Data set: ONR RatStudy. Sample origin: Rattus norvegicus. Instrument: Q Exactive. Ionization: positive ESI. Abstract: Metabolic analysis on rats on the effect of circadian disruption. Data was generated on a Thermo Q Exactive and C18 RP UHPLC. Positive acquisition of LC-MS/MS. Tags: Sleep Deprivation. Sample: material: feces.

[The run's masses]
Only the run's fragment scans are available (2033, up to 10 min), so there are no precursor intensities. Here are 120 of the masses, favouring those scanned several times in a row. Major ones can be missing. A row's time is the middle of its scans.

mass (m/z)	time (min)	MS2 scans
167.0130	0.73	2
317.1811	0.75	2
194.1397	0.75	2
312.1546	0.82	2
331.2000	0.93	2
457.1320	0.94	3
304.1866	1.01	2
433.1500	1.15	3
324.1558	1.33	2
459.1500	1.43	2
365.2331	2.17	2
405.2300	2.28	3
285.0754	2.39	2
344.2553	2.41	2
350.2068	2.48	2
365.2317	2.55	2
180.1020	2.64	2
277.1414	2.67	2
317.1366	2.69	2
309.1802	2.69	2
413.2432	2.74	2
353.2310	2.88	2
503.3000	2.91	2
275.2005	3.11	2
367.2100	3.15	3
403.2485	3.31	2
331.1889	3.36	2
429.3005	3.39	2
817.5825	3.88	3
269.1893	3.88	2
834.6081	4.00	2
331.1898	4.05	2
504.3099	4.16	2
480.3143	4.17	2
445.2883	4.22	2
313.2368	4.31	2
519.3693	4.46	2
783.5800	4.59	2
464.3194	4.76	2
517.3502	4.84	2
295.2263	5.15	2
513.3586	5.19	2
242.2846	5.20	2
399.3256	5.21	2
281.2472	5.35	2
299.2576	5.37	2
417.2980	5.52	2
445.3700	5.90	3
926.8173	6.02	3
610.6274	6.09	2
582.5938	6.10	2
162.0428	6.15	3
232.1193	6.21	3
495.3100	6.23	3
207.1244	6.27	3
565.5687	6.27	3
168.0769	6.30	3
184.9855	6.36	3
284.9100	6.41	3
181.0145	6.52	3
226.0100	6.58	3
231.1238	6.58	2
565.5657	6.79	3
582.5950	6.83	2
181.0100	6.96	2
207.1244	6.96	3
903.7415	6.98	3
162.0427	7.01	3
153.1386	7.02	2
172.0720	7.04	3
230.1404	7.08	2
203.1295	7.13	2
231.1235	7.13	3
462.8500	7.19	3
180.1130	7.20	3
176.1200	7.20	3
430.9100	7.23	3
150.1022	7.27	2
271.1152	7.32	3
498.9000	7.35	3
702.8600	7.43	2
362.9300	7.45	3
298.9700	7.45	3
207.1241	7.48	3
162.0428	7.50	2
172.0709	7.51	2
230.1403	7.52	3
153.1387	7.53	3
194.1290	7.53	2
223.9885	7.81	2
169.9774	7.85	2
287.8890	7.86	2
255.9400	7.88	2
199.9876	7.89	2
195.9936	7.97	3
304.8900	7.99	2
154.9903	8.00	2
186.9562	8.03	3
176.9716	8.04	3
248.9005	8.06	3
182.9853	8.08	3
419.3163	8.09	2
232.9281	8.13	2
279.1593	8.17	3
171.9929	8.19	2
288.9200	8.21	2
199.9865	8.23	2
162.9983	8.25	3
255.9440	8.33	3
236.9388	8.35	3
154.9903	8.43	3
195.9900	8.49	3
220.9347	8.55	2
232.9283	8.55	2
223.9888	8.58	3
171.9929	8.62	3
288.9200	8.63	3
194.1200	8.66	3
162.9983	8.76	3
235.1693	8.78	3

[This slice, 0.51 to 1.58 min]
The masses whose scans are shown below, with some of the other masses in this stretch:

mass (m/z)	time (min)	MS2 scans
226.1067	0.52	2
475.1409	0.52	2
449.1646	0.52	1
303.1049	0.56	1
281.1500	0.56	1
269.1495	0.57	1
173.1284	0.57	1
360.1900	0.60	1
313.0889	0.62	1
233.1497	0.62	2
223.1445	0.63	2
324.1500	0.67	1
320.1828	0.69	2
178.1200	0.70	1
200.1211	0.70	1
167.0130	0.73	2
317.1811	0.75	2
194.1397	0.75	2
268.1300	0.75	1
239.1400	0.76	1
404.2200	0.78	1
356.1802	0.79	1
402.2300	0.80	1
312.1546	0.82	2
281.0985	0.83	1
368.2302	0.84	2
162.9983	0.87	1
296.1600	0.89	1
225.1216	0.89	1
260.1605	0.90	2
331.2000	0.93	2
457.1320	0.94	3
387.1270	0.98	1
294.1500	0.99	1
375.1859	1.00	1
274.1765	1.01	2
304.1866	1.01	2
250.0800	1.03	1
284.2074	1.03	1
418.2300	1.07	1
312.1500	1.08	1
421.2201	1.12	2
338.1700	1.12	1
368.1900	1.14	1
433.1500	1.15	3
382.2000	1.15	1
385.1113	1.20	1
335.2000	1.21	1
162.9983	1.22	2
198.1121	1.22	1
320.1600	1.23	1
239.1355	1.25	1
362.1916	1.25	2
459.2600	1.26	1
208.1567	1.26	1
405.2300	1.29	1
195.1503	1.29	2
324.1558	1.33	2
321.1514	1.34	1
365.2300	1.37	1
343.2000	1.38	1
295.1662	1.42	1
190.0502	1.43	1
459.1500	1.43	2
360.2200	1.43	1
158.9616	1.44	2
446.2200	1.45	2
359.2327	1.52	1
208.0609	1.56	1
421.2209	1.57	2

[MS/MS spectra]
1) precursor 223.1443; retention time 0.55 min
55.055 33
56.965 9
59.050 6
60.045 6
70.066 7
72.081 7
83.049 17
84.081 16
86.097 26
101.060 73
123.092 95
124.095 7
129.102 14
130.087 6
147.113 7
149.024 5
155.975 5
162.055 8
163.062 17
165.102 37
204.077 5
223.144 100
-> Tentative composition C12H19N2O2+.

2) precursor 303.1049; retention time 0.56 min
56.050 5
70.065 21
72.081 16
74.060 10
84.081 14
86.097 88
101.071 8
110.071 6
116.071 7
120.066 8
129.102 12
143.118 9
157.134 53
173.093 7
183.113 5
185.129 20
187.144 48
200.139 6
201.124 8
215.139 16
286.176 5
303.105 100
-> Small ions: 86.097 C5H12N+, 84.081 C5H10N+, 74.060 C3H8NO+, 72.081 C4H10N+, 70.065 C4H8N+.

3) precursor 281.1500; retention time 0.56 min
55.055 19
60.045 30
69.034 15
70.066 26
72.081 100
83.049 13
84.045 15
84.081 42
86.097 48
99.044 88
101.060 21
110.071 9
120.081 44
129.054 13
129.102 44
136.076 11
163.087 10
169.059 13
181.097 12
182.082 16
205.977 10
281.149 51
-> [M+H]+ of C14H20N2O4; probably Val-Tyr, CC(C)C(N)C(=O)NC(Cc1ccc(O)cc1)C(=O)O or a near isomer. Class: Carboxylic acids and derivatives.
Candidates for C14H20N2O4 [M+H]+, with the chance of each: Val-Tyr, CC(C)C(N)C(=O)NC(Cc1ccc(O)cc1)C(=O)O 0.37 | something else 0.63

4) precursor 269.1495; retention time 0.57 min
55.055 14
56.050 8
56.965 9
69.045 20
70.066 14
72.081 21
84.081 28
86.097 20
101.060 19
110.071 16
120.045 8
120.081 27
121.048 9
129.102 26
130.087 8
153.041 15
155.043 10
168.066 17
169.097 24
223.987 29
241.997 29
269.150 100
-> Tentative composition C13H21N2O4+. Another ion of the same compound would help confirm this.

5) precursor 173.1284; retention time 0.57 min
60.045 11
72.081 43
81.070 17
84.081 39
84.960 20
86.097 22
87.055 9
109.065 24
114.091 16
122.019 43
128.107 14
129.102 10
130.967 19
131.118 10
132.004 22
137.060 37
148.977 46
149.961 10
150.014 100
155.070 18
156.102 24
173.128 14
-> Likely formula C8H16N2O2 ([M+H]+, ion C8H17N2O2+). Much of the strong signal is not assigned to this ion.

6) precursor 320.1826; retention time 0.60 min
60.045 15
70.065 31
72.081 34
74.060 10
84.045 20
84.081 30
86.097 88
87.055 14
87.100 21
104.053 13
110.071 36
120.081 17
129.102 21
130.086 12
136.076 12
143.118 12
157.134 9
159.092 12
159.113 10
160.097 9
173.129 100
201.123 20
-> Likely formula C13H25N3O6 ([M+H]+, ion C13H26N3O6+). This scan alone may not settle the call.
Candidates for C13H25N3O6 [M+H]+, with the chance of each: Ser-Thr-Ile, CCC(C)C(NC(=O)C(NC(=O)C(N)CO)C(C)O)C(=O)O 0.09 | Ser-Thr-Leu, CC(C)CC(NC(=O)C(NC(=O)C(N)CO)C(C)O)C(=O)O 0.08 | something else 0.83

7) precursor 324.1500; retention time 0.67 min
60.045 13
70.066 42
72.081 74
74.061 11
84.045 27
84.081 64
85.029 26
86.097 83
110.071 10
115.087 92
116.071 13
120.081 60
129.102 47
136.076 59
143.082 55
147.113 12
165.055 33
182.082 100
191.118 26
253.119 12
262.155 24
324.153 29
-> Small ions: 120.081 C8H10N+, 115.087 C5H11N2O+, 86.097 C5H12N+, 84.081 C5H10N+, 72.081 C4H10N+.

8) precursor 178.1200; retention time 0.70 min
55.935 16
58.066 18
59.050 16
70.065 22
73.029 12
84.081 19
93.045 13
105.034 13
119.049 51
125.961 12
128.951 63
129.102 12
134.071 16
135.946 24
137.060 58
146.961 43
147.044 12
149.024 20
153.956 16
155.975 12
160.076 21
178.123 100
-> Likely formula C11H15NO ([M+H]+, ion C11H16NO+). Much of the strong signal is not assigned to this ion.

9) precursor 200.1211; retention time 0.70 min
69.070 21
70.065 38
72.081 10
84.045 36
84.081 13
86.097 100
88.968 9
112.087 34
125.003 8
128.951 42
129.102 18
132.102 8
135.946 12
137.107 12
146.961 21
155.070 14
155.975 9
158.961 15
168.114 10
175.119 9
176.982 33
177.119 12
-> Small ions: 112.087 C5H10N3+, 86.097 C5H12N+, 84.081 C5H10N+, 70.065 C4H8N+, 69.070 C5H9+.

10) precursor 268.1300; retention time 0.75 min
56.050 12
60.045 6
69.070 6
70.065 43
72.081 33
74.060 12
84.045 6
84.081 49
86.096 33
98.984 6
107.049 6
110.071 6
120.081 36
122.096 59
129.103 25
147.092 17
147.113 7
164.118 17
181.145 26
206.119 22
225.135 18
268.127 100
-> Tentative formulas, best first: C12H18N3O4+, score 0.09. Small ions: 122.096 C8H12N+, 120.081 C8H10N+, 86.096 C5H12N+, 84.081 C5H10N+, 70.065 C4H8N+.

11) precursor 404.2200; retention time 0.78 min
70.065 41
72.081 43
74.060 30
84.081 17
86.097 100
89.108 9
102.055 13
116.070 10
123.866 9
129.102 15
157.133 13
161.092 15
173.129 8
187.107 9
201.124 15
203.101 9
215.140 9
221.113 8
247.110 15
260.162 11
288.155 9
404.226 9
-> Small ions: 86.097 C5H12N+, 84.081 C5H10N+, 74.060 C3H8NO+, 72.081 C4H10N+, 70.065 C4H8N+.

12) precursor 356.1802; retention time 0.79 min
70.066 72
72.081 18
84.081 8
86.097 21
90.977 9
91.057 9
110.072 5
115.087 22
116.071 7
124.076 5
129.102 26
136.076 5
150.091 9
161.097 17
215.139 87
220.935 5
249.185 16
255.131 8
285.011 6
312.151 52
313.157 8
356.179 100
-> Small ions: 115.087 C5H11N2O+, 86.097 C5H12N+, 84.081 C5H10N+, 72.081 C4H10N+, 70.066 C4H8N+.

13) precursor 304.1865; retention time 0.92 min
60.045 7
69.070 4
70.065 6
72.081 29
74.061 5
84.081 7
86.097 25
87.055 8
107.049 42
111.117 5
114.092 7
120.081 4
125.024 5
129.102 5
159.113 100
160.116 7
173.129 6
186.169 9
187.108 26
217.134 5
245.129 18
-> Likely formula C13H25N3O5 ([M+H]+, ion C13H26N3O5+).

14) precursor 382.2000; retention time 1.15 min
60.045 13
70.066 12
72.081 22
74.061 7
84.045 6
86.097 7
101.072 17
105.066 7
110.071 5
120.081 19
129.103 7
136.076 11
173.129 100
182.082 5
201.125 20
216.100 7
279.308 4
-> Tentative composition C18H28N3O6+. This scan alone may not settle the call.
Candidates for C18H27N3O6 [M+H]+, with the chance of each: Thr-Val-Tyr, CC(C)C(NC(=O)C(N)C(C)O)C(=O)NC(Cc1ccc(O)cc1)C(=O)O 0.13 | Val-Thr-Tyr, CC(C)C(N)C(=O)NC(C(=O)NC(Cc1ccc(O)cc1)C(=O)O)C(C)O 0.03 | Ser-Ile-Tyr, CCC(C)C(NC(=O)C(N)CO)C(=O)NC(Cc1ccc(O)cc1)C(=O)O 0.03 | something else 0.81

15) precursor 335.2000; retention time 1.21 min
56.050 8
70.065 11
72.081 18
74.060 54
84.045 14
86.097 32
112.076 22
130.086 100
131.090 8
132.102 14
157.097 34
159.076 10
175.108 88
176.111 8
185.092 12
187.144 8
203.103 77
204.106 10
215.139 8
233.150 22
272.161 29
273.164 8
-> Tentative formulas, best first: C15H31N2O4S+, score 0.41. Small ions: 157.097 C7H13N2O2+, 130.086 C6H12NO2+, 86.097 C5H12N+, 74.060 C3H8NO+, 72.081 C4H10N+.

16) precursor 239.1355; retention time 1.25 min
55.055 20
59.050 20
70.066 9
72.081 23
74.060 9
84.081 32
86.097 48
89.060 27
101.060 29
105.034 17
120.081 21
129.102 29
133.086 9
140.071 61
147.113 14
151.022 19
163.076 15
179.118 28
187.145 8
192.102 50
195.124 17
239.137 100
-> Likely formula C10H20N2O3 ([M+Na]+, ion C10H20N2NaO3+). Another ion of the same compound would help confirm this.

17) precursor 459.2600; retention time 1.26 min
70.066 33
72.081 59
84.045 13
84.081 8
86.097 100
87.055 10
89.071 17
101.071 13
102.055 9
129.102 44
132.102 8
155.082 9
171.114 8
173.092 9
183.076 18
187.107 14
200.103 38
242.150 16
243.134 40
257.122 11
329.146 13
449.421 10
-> Tentative composition C24H35N4O5+. The call may need more than this one scan.
Candidates for C24H34N4O5 [M+H]+, with the chance of each: CC(C)C(N)C(=O)N1CCCC1C(=O)N1CCCC1C(=O)NC(Cc1ccccc1)C(=O)O (in silico) 0.12 | something else 0.88

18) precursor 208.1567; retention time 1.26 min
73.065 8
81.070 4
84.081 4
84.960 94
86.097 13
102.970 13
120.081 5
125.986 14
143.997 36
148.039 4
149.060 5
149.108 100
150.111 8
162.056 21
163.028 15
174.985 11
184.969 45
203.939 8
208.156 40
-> Tentative composition C10H18N5+. The call may need more than this one scan. Much of the strong signal is not assigned to this ion.

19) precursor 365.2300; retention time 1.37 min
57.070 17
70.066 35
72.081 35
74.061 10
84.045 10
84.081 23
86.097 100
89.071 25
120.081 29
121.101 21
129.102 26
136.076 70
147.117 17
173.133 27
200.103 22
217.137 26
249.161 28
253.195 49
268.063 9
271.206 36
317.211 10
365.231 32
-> Small ions: 136.076 C8H10NO+, 120.081 C8H10N+, 86.097 C5H12N+, 72.081 C4H10N+, 70.066 C4H8N+.

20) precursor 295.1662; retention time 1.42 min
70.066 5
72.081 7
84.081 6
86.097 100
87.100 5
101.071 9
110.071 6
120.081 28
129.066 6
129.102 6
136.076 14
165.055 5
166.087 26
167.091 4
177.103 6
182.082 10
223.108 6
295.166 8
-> [M+H]+ of C15H22N2O4; probably H-Tyr-Leu-OH, CC(C)CC(NC(=O)C(N)Cc1ccc(O)cc1)C(=O)O or a near isomer.

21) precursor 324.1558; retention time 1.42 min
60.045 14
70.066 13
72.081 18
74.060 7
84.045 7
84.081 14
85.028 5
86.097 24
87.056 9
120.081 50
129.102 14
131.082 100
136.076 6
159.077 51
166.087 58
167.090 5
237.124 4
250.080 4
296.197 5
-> [M+H]+ of C15H21N3O5; a weak lead is Ser-Ala-Phe, CC(NC(=O)C(N)CO)C(=O)NC(Cc1ccccc1)C(=O)O or something close to it.

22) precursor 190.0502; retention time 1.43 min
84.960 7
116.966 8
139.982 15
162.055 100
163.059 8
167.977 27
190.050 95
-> Likely Kynurenic acid, O=C(O)c1cc(=O)c2ccccc2[nH]1 (C10H7NO3, [M+H]+).
Candidates for C10H7NO3 [M+H]+, with the chance of each: Kynurenic acid, O=C(O)c1cc(=O)c2ccccc2[nH]1 0.76 | something else 0.24

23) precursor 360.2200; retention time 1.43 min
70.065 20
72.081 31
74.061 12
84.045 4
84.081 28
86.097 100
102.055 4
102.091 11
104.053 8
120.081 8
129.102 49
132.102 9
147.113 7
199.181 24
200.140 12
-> Small ions: 86.097 C5H12N+, 84.081 C5H10N+, 74.061 C3H8NO+, 72.081 C4H10N+, 70.065 C4H8N+.

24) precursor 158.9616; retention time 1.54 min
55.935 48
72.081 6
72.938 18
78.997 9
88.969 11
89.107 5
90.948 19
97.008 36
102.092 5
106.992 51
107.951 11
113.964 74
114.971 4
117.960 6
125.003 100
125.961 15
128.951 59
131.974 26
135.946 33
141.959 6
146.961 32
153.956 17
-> Likely salt cluster ion.

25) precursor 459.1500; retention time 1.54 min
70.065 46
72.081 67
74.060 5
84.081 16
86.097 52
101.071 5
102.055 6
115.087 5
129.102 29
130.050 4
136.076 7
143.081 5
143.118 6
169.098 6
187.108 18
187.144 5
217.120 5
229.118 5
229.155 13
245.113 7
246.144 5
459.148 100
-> Small ions: 136.076 C8H10NO+, 86.097 C5H12N+, 84.081 C5H10N+, 72.081 C4H10N+, 70.065 C4H8N+.

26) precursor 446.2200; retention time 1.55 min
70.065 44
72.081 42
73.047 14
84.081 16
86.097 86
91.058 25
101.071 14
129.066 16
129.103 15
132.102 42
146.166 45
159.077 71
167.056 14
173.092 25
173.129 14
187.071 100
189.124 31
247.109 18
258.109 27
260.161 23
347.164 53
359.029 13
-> Small ions: 159.077 C6H11N2O3+, 146.166 C7H20N3+, 86.097 C5H12N+, 72.081 C4H10N+, 70.065 C4H8N+.

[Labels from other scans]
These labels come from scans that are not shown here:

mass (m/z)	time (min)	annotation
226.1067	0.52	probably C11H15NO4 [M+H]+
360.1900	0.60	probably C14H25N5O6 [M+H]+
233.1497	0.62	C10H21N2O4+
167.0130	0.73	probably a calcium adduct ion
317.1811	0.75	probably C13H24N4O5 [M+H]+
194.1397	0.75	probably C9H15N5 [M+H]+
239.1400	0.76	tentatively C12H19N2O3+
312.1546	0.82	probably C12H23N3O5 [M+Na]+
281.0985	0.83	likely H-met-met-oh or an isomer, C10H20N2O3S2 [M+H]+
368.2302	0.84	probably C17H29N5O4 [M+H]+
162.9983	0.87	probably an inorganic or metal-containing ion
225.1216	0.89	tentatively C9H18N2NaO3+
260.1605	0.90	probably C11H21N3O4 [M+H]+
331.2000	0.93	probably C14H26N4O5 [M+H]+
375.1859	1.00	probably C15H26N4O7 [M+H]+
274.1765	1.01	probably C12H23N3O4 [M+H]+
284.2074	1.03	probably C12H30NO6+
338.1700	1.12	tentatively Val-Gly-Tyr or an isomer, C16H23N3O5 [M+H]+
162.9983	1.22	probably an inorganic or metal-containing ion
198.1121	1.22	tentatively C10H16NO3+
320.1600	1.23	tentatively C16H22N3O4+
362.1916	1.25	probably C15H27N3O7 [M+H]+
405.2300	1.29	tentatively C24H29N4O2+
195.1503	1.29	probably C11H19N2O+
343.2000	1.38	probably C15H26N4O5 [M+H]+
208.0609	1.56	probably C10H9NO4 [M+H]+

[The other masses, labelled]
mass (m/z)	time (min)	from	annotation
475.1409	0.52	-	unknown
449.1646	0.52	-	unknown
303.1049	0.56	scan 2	unknown
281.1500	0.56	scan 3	likely Val-Tyr or an isomer, C14H20N2O4 [M+H]+
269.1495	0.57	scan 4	tentatively C13H21N2O4+
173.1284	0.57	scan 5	probably C8H16N2O2 [M+H]+ (the spectrum may be mixed)
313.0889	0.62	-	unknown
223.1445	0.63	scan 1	tentatively C12H19N2O2+
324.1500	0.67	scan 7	unknown
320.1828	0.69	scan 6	probably C13H25N3O6 [M+H]+
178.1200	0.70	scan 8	probably C11H15NO [M+H]+ (the spectrum may be mixed)
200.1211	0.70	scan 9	unknown
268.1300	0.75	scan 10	unknown
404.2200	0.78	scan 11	unknown
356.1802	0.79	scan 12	unknown
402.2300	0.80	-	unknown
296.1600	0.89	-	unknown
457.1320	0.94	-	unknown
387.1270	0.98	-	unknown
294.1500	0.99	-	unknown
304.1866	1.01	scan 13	probably C13H25N3O5 [M+H]+
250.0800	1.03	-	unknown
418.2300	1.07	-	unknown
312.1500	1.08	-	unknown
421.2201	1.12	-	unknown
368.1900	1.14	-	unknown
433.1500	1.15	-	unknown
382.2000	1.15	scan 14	tentatively C18H28N3O6+
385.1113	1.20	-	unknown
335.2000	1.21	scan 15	unknown
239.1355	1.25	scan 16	probably C10H20N2O3 [M+Na]+
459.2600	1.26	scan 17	tentatively C24H35N4O5+
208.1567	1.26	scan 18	tentatively C10H18N5+ (the spectrum may be mixed)
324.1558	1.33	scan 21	tentatively Ser-Ala-Phe or an isomer, C15H21N3O5 [M+H]+
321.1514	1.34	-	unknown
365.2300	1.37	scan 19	unknown
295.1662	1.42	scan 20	likely H-Tyr-Leu-OH or an isomer, C15H22N2O4 [M+H]+
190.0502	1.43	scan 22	likely Kynurenic acid, C10H7NO3 [M+H]+
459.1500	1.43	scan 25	unknown
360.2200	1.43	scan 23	unknown
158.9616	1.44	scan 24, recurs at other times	probably a salt cluster ion (perhaps background, or a peak's tail)
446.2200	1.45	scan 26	unknown
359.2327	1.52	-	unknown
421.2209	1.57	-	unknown